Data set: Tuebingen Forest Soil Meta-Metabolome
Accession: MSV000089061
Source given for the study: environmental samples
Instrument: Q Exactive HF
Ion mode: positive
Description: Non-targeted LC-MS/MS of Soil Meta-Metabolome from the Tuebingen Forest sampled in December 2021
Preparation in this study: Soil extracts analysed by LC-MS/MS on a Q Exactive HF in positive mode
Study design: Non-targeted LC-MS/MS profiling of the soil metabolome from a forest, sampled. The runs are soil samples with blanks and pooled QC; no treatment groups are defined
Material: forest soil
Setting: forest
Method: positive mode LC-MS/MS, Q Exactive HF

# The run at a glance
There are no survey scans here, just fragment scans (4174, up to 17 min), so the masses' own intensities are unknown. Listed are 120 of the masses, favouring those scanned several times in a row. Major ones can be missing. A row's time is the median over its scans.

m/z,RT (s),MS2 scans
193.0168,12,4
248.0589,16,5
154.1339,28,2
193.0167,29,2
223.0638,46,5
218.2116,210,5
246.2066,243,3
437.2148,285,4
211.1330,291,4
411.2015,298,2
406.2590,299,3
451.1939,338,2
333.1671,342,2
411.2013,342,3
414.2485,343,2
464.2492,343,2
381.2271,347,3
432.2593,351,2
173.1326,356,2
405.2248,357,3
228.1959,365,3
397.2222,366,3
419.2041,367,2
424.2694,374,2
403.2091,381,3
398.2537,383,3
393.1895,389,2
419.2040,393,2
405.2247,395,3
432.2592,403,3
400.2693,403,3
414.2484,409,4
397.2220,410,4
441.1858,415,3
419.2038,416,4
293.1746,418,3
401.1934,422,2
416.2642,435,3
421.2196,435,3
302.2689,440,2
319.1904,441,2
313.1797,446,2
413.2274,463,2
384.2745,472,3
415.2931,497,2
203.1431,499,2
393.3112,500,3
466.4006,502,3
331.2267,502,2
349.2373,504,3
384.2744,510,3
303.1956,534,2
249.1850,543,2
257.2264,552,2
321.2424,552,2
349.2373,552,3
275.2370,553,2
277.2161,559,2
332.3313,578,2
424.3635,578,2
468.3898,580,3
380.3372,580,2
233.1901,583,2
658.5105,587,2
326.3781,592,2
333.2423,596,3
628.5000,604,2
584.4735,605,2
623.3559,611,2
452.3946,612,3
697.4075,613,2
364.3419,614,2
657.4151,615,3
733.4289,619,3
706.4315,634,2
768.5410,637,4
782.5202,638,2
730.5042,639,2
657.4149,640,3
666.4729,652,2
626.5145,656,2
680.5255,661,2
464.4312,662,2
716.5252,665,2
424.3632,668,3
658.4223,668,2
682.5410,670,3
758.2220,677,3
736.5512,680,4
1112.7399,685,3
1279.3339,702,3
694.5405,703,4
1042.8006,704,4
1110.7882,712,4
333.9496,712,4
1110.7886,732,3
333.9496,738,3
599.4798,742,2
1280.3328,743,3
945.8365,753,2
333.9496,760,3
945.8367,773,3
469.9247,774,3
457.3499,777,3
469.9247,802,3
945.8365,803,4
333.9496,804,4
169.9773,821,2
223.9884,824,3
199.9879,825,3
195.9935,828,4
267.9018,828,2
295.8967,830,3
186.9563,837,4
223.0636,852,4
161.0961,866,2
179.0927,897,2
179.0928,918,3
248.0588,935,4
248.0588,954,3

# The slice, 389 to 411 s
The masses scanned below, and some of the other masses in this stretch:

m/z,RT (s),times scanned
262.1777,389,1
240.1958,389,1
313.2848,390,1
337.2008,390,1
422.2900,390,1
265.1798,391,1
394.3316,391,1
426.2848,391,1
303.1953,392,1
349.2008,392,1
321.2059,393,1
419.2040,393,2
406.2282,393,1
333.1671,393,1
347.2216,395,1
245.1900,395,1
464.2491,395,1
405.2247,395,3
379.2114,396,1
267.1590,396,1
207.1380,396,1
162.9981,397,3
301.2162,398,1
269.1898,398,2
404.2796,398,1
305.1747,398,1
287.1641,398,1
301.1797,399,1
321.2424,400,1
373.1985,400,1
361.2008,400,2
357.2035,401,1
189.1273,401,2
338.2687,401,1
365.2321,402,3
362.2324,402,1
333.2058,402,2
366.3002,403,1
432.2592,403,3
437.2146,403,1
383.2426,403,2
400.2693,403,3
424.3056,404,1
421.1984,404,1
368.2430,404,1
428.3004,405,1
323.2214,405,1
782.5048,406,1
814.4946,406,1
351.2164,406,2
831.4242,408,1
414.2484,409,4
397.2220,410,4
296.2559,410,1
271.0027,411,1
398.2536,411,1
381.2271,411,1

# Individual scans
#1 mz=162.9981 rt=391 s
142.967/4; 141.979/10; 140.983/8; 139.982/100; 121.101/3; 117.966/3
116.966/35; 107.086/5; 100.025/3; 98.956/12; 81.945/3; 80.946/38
Likely inorganic or metal-containing ion. Confidence 0.80.

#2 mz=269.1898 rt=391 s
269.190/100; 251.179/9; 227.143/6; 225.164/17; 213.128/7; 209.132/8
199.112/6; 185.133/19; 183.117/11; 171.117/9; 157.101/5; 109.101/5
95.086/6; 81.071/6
Ion formula C19H25O+; adduct and structure open. Confidence 1.00.
Peak formulas, by exact mass: 269.190 precursor; 227.143 C16H19O+ (C3H6 lost); 225.164 C17H21+ (C2H4O lost); 213.128 C15H17O+ (C4H8 lost); 199.112 C14H15O+ (C5H10 lost); 185.133 C14H17+ (C5H8O lost); 183.117 C14H15+ (C5H10O lost); 171.117 C13H15+ (C6H10O lost); 157.101 C12H13+ (C7H12O lost); 109.101 C8H13+ (C11H12O lost); 95.086 C7H11+ (C12H14O lost); 81.071 C6H9+ (C13H16O lost)

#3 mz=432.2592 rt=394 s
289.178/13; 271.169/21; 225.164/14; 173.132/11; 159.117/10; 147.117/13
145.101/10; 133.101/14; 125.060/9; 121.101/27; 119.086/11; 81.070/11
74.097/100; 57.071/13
Best ion formula, uncertain: C21H38NO8+. Confidence 0.60.
Peak formulas, by exact mass: 271.169 C18H23O2+; 225.164 C17H21+; 173.132 C13H17+; 159.117 C12H15+; 147.117 C11H15+; 145.101 C11H13+; 125.060 C7H9O2+; 119.086 C9H11+; 81.070 C6H9+; 74.097 C4H12N+; 57.071 C4H9+

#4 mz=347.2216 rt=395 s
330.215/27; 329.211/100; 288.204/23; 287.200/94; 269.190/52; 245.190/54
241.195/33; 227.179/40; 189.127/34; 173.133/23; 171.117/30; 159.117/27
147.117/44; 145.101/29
Ion C21H31O4+, likely [M+H]+ of C21H30O4; structure open. Confidence 0.91.
Peak formulas, by exact mass: 329.211 C21H29O3+ (H2O lost); 287.200 C19H27O2+ (C2H4O2 lost); 269.190 C19H25O+ (C2H6O3 lost); 245.190 C17H25O+ (C4H6O3 lost); 241.195 C18H25+ (C3H6O4 lost); 227.179 C17H23+ (C4H8O4 lost); 189.127 C13H17O+ (C8H14O3 lost); 173.133 C13H17+ (C8H14O4 lost); 171.117 C13H15+ (C8H16O4 lost); 159.117 C12H15+ (C9H16O4 lost); 147.117 C11H15+; 145.101 C11H13+

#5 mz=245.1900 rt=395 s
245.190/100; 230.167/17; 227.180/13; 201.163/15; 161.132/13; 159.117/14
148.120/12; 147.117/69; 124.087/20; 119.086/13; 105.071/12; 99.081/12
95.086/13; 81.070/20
Ion formula C17H25O+; adduct and structure open. Confidence 1.00.
Peak formulas, by exact mass: 245.190 precursor; 230.167 C16H22O+•; 227.180 C17H23+ (H2O lost); 201.163 C15H21+ (C2H4O lost); 161.132 C12H17+ (C5H8O lost); 159.117 C12H15+ (C5H10O lost); 147.117 C11H15+ (C6H10O lost); 119.086 C9H11+ (C8H14O lost); 105.071 C8H9+ (C9H16O lost); 99.081 C6H11O+ (C11H14 lost); 95.086 C7H11+ (C10H14O lost); 81.070 C6H9+ (C11H16O lost)

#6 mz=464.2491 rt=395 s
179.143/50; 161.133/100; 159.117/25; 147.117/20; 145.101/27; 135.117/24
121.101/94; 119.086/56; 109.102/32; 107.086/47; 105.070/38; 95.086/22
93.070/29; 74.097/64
Best ion formula, uncertain: C21H38NO10+. Confidence 0.79.
Peak formulas, by exact mass: 179.143 C12H19O+; 161.133 C12H17+; 159.117 C12H15+; 147.117 C11H15+; 145.101 C11H13+; 135.117 C10H15+; 119.086 C9H11+; 109.102 C8H13+; 107.086 C8H11+; 105.070 C8H9+; 95.086 C7H11+; 93.070 C7H9+

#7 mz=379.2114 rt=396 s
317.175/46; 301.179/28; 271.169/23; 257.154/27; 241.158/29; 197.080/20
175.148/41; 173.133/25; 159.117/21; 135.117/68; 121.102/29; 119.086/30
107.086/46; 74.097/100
Ion C21H31O6+, likely [M+H]+ of C21H30O6; structure open. Confidence 0.84.
Peak formulas, by exact mass: 317.175 C19H25O4+ (C2H6O2 lost); 271.169 C18H23O2+ (C3H8O4 lost); 257.154 C17H21O2+ (C4H10O4 lost); 197.080 C10H13O4+ (C11H18O2 lost); 175.148 C13H19+; 173.133 C13H17+; 159.117 C12H15+; 135.117 C10H15+; 119.086 C9H11+; 107.086 C8H11+

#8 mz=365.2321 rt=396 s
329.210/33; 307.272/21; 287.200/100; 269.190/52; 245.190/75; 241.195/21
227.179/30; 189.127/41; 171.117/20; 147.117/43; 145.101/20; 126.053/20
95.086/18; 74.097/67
Ion C21H33O5+, likely [M+H]+ of C21H32O5; structure open. Confidence 0.90.
Peak formulas, by exact mass: 287.200 C19H27O2+ (C2H6O3 lost); 245.190 C17H25O+ (C4H8O4 lost); 241.195 C18H25+ (C3H8O5 lost); 189.127 C13H17O+ (C8H16O4 lost); 171.117 C13H15+ (C8H18O5 lost); 147.117 C11H15+; 145.101 C11H13+; 95.086 C7H11+

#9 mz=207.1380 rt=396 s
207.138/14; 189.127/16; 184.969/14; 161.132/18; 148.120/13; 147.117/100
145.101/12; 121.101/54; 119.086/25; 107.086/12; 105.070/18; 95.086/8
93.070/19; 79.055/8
Ion formula C13H19O2+; adduct and structure open. Confidence 1.00.
Peak formulas, by exact mass: 207.138 precursor; 189.127 C13H17O+ (H2O lost); 161.132 C12H17+ (CH2O2 lost); 147.117 C11H15+ (C2H4O2 lost); 145.101 C11H13+ (C2H6O2 lost); 119.086 C9H11+ (C4H8O2 lost); 107.086 C8H11+ (C5H8O2 lost); 105.070 C8H9+ (C5H10O2 lost); 95.086 C7H11+ (C6H8O2 lost); 93.070 C7H9+ (C6H10O2 lost); 79.055 C6H7+ (C7H12O2 lost)

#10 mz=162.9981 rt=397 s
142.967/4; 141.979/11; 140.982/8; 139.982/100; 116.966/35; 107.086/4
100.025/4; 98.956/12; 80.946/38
Likely inorganic or metal-containing ion. Confidence 0.80.

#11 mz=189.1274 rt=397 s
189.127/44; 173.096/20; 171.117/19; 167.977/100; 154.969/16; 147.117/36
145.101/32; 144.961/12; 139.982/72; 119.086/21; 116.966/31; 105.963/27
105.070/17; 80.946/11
Best ion formula, uncertain: C13H17O+. Much of the strong signal is not assigned to this ion.

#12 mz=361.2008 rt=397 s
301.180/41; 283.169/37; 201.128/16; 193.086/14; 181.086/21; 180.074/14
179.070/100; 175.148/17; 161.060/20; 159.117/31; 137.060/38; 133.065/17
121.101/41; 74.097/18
Ion formula C21H29O5+; adduct and structure open. Confidence 1.00.
Peak formulas, by exact mass: 301.180 C19H25O3+ (C2H4O2 lost); 201.128 C14H17O+ (C7H12O4 lost); 193.086 C11H13O3+ (C10H16O2 lost); 181.086 C10H13O3+ (C11H16O2 lost); 179.070 C10H11O3+ (C11H18O2 lost); 175.148 C13H19+ (C8H10O5 lost); 161.060 C10H9O2+; 159.117 C12H15+; 137.060 C8H9O2+; 133.065 C9H9O+

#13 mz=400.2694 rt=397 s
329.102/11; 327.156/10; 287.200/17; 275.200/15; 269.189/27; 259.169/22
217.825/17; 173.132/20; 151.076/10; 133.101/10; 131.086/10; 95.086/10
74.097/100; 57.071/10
Best ion formula, uncertain: C21H38NO6+. Confidence 0.84.
Peak formulas, by exact mass: 287.200 C19H27O2+; 173.132 C13H17+; 151.076 C9H11O2+; 131.086 C10H11+; 95.086 C7H11+; 57.071 C4H9+

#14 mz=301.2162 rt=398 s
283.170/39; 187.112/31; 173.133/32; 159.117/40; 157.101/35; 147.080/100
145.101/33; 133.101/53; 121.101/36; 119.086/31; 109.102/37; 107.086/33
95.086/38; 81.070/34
Ion formula C20H29O2+; adduct and structure open. Confidence 1.00.
Peak formulas, by exact mass: 187.112 C13H15O+ (C7H14O lost); 173.133 C13H17+ (C7H12O2 lost); 159.117 C12H15+ (C8H14O2 lost); 157.101 C12H13+ (C8H16O2 lost); 147.080 C10H11O+ (C10H18O lost); 145.101 C11H13+ (C9H16O2 lost); 119.086 C9H11+ (C11H18O2 lost); 109.102 C8H13+ (C12H16O2 lost); 107.086 C8H11+ (C12H18O2 lost); 95.086 C7H11+; 81.070 C6H9+

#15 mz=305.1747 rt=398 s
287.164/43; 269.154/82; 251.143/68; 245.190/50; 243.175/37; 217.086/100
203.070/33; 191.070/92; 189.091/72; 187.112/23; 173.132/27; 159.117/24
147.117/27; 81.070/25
Ion formula C18H25O4+; adduct and structure open. Confidence 1.00.
Peak formulas, by exact mass: 269.154 C18H21O2+ (2 H2O lost); 251.143 C18H19O+ (3 H2O lost); 243.175 C17H23O+ (CH2O3 lost); 217.086 C13H13O3+ (C5H12O lost); 203.070 C12H11O3+ (C6H14O lost); 191.070 C11H11O3+ (C7H14O lost); 189.091 C12H13O2+ (C6H12O2 lost); 187.112 C13H15O+ (C5H10O3 lost); 173.132 C13H17+ (C5H8O4 lost); 159.117 C12H15+ (C6H10O4 lost); 147.117 C11H15+ (C7H10O4 lost); 81.070 C6H9+

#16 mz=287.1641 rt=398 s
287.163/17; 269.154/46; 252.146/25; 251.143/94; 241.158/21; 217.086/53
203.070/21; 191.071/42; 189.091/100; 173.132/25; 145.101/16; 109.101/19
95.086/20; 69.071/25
Ion formula C18H23O3+; adduct and structure open. Confidence 1.00.
Peak formulas, by exact mass: 287.163 precursor; 269.154 C18H21O2+ (H2O lost); 251.143 C18H19O+ (2 H2O lost); 241.158 C17H21O+ (CH2O2 lost); 217.086 C13H13O3+ (C5H10 lost); 203.070 C12H11O3+ (C6H12 lost); 191.071 C11H11O3+ (C7H12 lost); 189.091 C12H13O2+ (C6H10O lost); 173.132 C13H17+ (C5H6O3 lost); 145.101 C11H13+ (C7H10O3 lost); 109.101 C8H13+ (C10H10O3 lost); 95.086 C7H11+ (C11H12O3 lost); 69.071 C5H9+

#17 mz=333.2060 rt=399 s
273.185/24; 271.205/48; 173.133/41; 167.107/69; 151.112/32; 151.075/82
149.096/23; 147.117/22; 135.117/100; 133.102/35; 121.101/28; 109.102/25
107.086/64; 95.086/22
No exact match. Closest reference: 7-ethenyl-1,4a,7-trimethyl-6-oxo-2,3,4,8,8a,9,10,10a-octahydrophenanthrene-1-carboxylic acid, C=CC1(C)CC2CCC3C(C)(C(=O)O)CCCC3(C)C2=CC1=O ([M+H]+ 317.2111), shifted by +15.9949 (+O). Likely C20H28O4, observed as [M+H]+. The scaffold is a hypothesis.
Peak formulas, by exact mass: 271.205 C19H27O+ (CH2O3 lost); 173.133 C13H17+ (C7H12O4 lost); 151.112 C10H15O+ (C10H14O3 lost); 151.075 C9H11O2+ (C11H18O2 lost); 149.096 C10H13O+ (C10H16O3 lost); 147.117 C11H15+ (C9H14O4 lost); 135.117 C10H15+ (C10H14O4 lost); 109.102 C8H13+; 107.086 C8H11+; 95.086 C7H11+

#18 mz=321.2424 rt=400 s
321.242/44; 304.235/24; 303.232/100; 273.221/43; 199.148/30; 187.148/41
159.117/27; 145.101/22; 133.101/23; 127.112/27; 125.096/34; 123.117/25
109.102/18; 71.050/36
Ion C20H33O3+, likely [M+H]+ of C20H32O3; structure open. Confidence 0.84.
Peak formulas, by exact mass: 321.242 precursor; 303.232 C20H31O2+ (H2O lost); 273.221 C19H29O+ (CH4O2 lost); 187.148 C14H19+ (C6H14O3 lost); 159.117 C12H15+ (C8H18O3 lost); 145.101 C11H13+ (C9H20O3 lost); 127.112 C8H15O+ (C12H18O2 lost); 125.096 C8H13O+ (C12H20O2 lost); 123.117 C9H15+ (C11H18O3 lost); 109.102 C8H13+; 71.050 C4H7O+

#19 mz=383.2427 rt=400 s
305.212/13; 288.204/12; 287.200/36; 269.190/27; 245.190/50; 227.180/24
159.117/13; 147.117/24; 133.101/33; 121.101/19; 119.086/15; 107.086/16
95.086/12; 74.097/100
Ion C21H35O6+, likely [M+H]+ of C21H34O6; structure open. Confidence 0.78.
Peak formulas, by exact mass: 305.212 C19H29O3+ (C2H6O3 lost); 269.190 C19H25O+; 245.190 C17H25O+ (C4H10O5 lost); 159.117 C12H15+; 147.117 C11H15+; 119.086 C9H11+; 107.086 C8H11+; 95.086 C7H11+

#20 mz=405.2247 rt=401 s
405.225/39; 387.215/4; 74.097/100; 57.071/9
Ion formula C21H34NaO6+; adduct and structure open. A better scan would help confirm this. Much of the strong signal is not assigned to this ion.

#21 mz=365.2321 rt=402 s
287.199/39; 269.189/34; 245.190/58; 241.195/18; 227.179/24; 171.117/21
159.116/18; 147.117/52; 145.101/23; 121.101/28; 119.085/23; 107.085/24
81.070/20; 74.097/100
Ion C21H33O5+, likely [M+H]+ of C21H32O5; structure open. Confidence 0.89.
Peak formulas, by exact mass: 245.190 C17H25O+ (C4H8O4 lost); 241.195 C18H25+ (C3H8O5 lost); 227.179 C17H23+ (C4H10O5 lost); 171.117 C13H15+ (C8H18O5 lost); 159.116 C12H15+; 147.117 C11H15+; 145.101 C11H13+; 119.085 C9H11+; 107.085 C8H11+; 81.070 C6H9+

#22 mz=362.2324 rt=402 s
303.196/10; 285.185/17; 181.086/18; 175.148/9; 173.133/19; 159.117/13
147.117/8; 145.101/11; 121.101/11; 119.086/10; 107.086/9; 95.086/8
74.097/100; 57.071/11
Best ion formula, uncertain: C21H32NO4+. Confidence 0.84.
Peak formulas, by exact mass: 303.196 C19H27O3+ (C2H5NO lost); 285.185 C19H25O2+ (C2H7NO2 lost); 181.086 C10H13O3+ (C11H19NO lost); 175.148 C13H19+ (C8H13NO4 lost); 173.133 C13H17+ (C8H15NO4 lost); 159.117 C12H15+; 147.117 C11H15+; 145.101 C11H13+; 119.086 C9H11+; 107.086 C8H11+; 95.086 C7H11+; 57.071 C4H9+

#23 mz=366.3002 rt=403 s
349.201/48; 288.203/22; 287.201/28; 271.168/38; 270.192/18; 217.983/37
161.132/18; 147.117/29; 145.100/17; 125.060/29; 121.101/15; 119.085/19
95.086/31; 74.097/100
Ion formula C22H40NO3+; adduct and structure open. Confidence 0.98.
Peak formulas, by exact mass: 147.117 C11H15+; 145.100 C11H13+; 125.060 C7H9O2+; 119.085 C9H11+; 95.086 C7H11+

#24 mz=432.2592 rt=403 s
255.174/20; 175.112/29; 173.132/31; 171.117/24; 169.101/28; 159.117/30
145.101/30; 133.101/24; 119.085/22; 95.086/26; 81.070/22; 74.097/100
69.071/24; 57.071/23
Best ion formula, uncertain: C21H38NO8+. Confidence 0.60.
Peak formulas, by exact mass: 175.112 C12H15O+; 173.132 C13H17+; 171.117 C13H15+; 169.101 C13H13+; 159.117 C12H15+; 145.101 C11H13+; 119.085 C9H11+; 95.086 C7H11+; 81.070 C6H9+; 74.097 C4H12N+; 69.071 C5H9+; 57.071 C4H9+

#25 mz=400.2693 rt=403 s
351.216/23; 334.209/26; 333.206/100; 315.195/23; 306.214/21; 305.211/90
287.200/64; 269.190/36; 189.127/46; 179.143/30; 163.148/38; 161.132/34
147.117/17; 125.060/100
Ion C21H38NO6+, likely [M+NH4]+ of C21H34O6; structure open. Confidence 0.99.
Peak formulas, by exact mass: 305.211 C19H29O3+; 287.200 C19H27O2+; 269.190 C19H25O+; 189.127 C13H17O+; 179.143 C12H19O+; 163.148 C12H19+; 161.132 C12H17+; 147.117 C11H15+; 125.060 C7H9O2+

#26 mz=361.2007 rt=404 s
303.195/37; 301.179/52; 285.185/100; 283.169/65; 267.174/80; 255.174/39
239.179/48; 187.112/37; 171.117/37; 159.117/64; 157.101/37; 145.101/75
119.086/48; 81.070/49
Ion formula C21H29O5+; adduct and structure open. Confidence 0.99.
Peak formulas, by exact mass: 303.195 C19H27O3+ (C2H2O2 lost); 285.185 C19H25O2+ (C2H4O3 lost); 283.169 C19H23O2+ (C2H6O3 lost); 267.174 C19H23O+ (C2H6O4 lost); 255.174 C18H23O+ (C3H6O4 lost); 239.179 C18H23+ (C3H6O5 lost); 187.112 C13H15O+ (C8H14O4 lost); 171.117 C13H15+ (C8H14O5 lost); 159.117 C12H15+; 157.101 C12H13+; 145.101 C11H13+; 119.086 C9H11+; 81.070 C6H9+

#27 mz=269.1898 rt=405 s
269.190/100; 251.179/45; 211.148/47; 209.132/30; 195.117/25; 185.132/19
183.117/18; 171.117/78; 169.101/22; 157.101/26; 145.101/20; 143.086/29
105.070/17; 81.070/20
Ion formula C19H25O+; adduct and structure open. Confidence 1.00.
Peak formulas, by exact mass: 269.190 precursor; 251.179 C19H23+ (H2O lost); 211.148 C16H19+ (C3H6O lost); 209.132 C16H17+ (C3H8O lost); 195.117 C15H15+ (C4H10O lost); 185.132 C14H17+ (C5H8O lost); 183.117 C14H15+ (C5H10O lost); 171.117 C13H15+ (C6H10O lost); 169.101 C13H13+ (C6H12O lost); 157.101 C12H13+ (C7H12O lost); 145.101 C11H13+ (C8H12O lost); 143.086 C11H11+ (C8H14O lost); 105.070 C8H9+ (C11H16O lost); 81.070 C6H9+ (C13H16O lost)

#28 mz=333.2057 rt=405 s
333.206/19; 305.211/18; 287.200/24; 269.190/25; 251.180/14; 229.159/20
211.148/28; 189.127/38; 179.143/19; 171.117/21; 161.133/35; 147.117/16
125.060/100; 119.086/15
Ion formula C20H29O4+; adduct and structure open. Confidence 1.00.
Peak formulas, by exact mass: 333.206 precursor; 305.211 C19H29O3+ (CO lost); 287.200 C19H27O2+ (CH2O2 lost); 269.190 C19H25O+ (CH2O2 + H2O lost); 251.180 C19H23+; 229.159 C16H21O+ (C4H8O3 lost); 211.148 C16H19+ (C4H10O4 lost); 189.127 C13H17O+ (C7H12O3 lost); 179.143 C12H19O+ (C8H10O3 lost); 171.117 C13H15+ (C7H14O4 lost); 161.133 C12H17+ (C8H12O4 lost); 147.117 C11H15+ (C9H14O4 lost); 125.060 C7H9O2+; 119.086 C9H11+

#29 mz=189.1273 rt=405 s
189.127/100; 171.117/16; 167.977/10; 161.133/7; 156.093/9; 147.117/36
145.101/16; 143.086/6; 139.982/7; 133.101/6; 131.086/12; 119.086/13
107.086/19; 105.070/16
Ion formula C13H17O+; adduct and structure open. Confidence 0.93.
Peak formulas, by exact mass: 189.127 precursor; 171.117 C13H15+ (H2O lost); 161.133 C12H17+ (CO lost); 156.093 C12H12+•; 147.117 C11H15+ (C2H2O lost); 145.101 C11H13+ (C2H4O lost); 143.086 C11H11+ (C2H6O lost); 131.086 C10H11+ (C3H6O lost); 119.086 C9H11+ (C4H6O lost); 107.086 C8H11+ (C5H6O lost); 105.070 C8H9+ (C5H8O lost)

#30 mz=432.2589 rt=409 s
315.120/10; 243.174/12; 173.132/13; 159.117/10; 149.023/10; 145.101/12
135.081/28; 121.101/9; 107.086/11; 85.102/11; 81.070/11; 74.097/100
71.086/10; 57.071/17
Best ion formula, uncertain: C21H38NO8+. Confidence 0.58.
Peak formulas, by exact mass: 173.132 C13H17+; 159.117 C12H15+; 149.023 C8H5O3+; 145.101 C11H13+; 135.081 C9H11O+; 107.086 C8H11+; 85.102 C6H13+; 81.070 C6H9+; 74.097 C4H12N+; 71.086 C5H11+; 57.071 C4H9+

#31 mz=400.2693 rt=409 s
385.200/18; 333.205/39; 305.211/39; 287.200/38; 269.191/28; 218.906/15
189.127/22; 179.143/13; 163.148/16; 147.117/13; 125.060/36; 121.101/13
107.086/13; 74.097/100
Ion formula C21H38NO6+; adduct and structure open. Confidence 0.91.
Peak formulas, by exact mass: 305.211 C19H29O3+; 269.191 C19H25O+; 189.127 C13H17O+; 179.143 C12H19O+; 163.148 C12H19+; 147.117 C11H15+; 125.060 C7H9O2+; 107.086 C8H11+

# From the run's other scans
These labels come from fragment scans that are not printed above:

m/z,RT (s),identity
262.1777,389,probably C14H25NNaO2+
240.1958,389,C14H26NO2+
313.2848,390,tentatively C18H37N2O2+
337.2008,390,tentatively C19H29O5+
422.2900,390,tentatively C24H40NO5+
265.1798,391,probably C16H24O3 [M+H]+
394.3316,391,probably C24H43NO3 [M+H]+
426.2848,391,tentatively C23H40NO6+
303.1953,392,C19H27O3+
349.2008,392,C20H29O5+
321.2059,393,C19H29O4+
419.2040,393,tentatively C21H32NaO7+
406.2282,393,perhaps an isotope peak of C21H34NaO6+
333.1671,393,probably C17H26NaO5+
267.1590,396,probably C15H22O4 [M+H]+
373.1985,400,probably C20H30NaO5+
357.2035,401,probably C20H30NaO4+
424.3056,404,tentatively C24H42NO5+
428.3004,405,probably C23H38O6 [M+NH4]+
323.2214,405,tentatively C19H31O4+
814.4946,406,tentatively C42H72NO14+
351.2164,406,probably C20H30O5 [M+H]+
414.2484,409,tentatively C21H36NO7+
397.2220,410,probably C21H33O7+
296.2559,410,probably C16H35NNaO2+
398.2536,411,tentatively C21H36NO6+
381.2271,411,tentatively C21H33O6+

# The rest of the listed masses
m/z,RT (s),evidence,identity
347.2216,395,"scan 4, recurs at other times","probably C21H30O4 [M+H]+ (perhaps background, or a peak's tail)"
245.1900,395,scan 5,C17H25O+
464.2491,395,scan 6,tentatively C21H38NO10+
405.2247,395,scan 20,probably C21H34NaO6+ (the spectrum may be mixed)
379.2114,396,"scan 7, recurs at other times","probably C21H30O6 [M+H]+ (perhaps background, or a peak's tail)"
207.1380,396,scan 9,C13H19O2+
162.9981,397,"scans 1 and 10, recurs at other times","probably an inorganic or metal-containing ion (perhaps background, or a peak's tail)"
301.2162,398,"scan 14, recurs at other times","C20H29O2+ (perhaps background, or a peak's tail)"
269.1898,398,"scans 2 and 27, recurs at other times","C19H25O+ (perhaps background, or a peak's tail)"
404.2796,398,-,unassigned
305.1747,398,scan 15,C18H25O4+
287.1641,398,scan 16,C18H23O3+
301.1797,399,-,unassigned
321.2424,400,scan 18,probably C20H32O3 [M+H]+
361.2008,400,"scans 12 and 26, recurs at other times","C21H29O5+ (perhaps background, or a peak's tail)"
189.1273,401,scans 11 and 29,tentatively C13H17O+ (the spectrum may be mixed)
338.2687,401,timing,probably [M+NH4]+ of the molecule that gives 321.2424 (C20H32O3)
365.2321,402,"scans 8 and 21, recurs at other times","probably C21H32O5 [M+H]+ (perhaps background, or a peak's tail)"
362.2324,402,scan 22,tentatively C21H32NO4+
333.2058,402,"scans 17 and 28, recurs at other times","probably C20H28O4 [M+H]+ (perhaps background, or a peak's tail)"
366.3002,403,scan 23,C22H40NO3+
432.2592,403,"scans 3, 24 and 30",tentatively C21H38NO8+
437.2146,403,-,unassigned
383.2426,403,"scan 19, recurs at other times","probably C21H34O6 [M+H]+ (perhaps background, or a peak's tail)"
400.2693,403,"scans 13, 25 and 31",probably C21H34O6 [M+NH4]+
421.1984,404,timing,probably [M+K]+ of the molecule that gives 400.2693 (C21H34O6)
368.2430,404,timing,probably [M+NH4]+ of the molecule that gives 351.2164 (C20H30O5)
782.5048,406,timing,probably [2M+NH4]+ of the molecule that gives 400.2693 (C21H34O6)
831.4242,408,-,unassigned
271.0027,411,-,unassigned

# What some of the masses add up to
- At 400 s, 2 masses probably come from one molecule, C20H32O3: 321.2424 [M+H]+ and 338.2687 [M+NH4]+.
- At 403 s, 3 masses probably come from one molecule, C21H34O6: 400.2693 [M+NH4]+, 421.1984 [M+K]+ and 782.5048 [2M+NH4]+.
- At 406 s, 2 masses probably come from one molecule, C20H30O5: 351.2164 [M+H]+ and 368.2430 [M+NH4]+.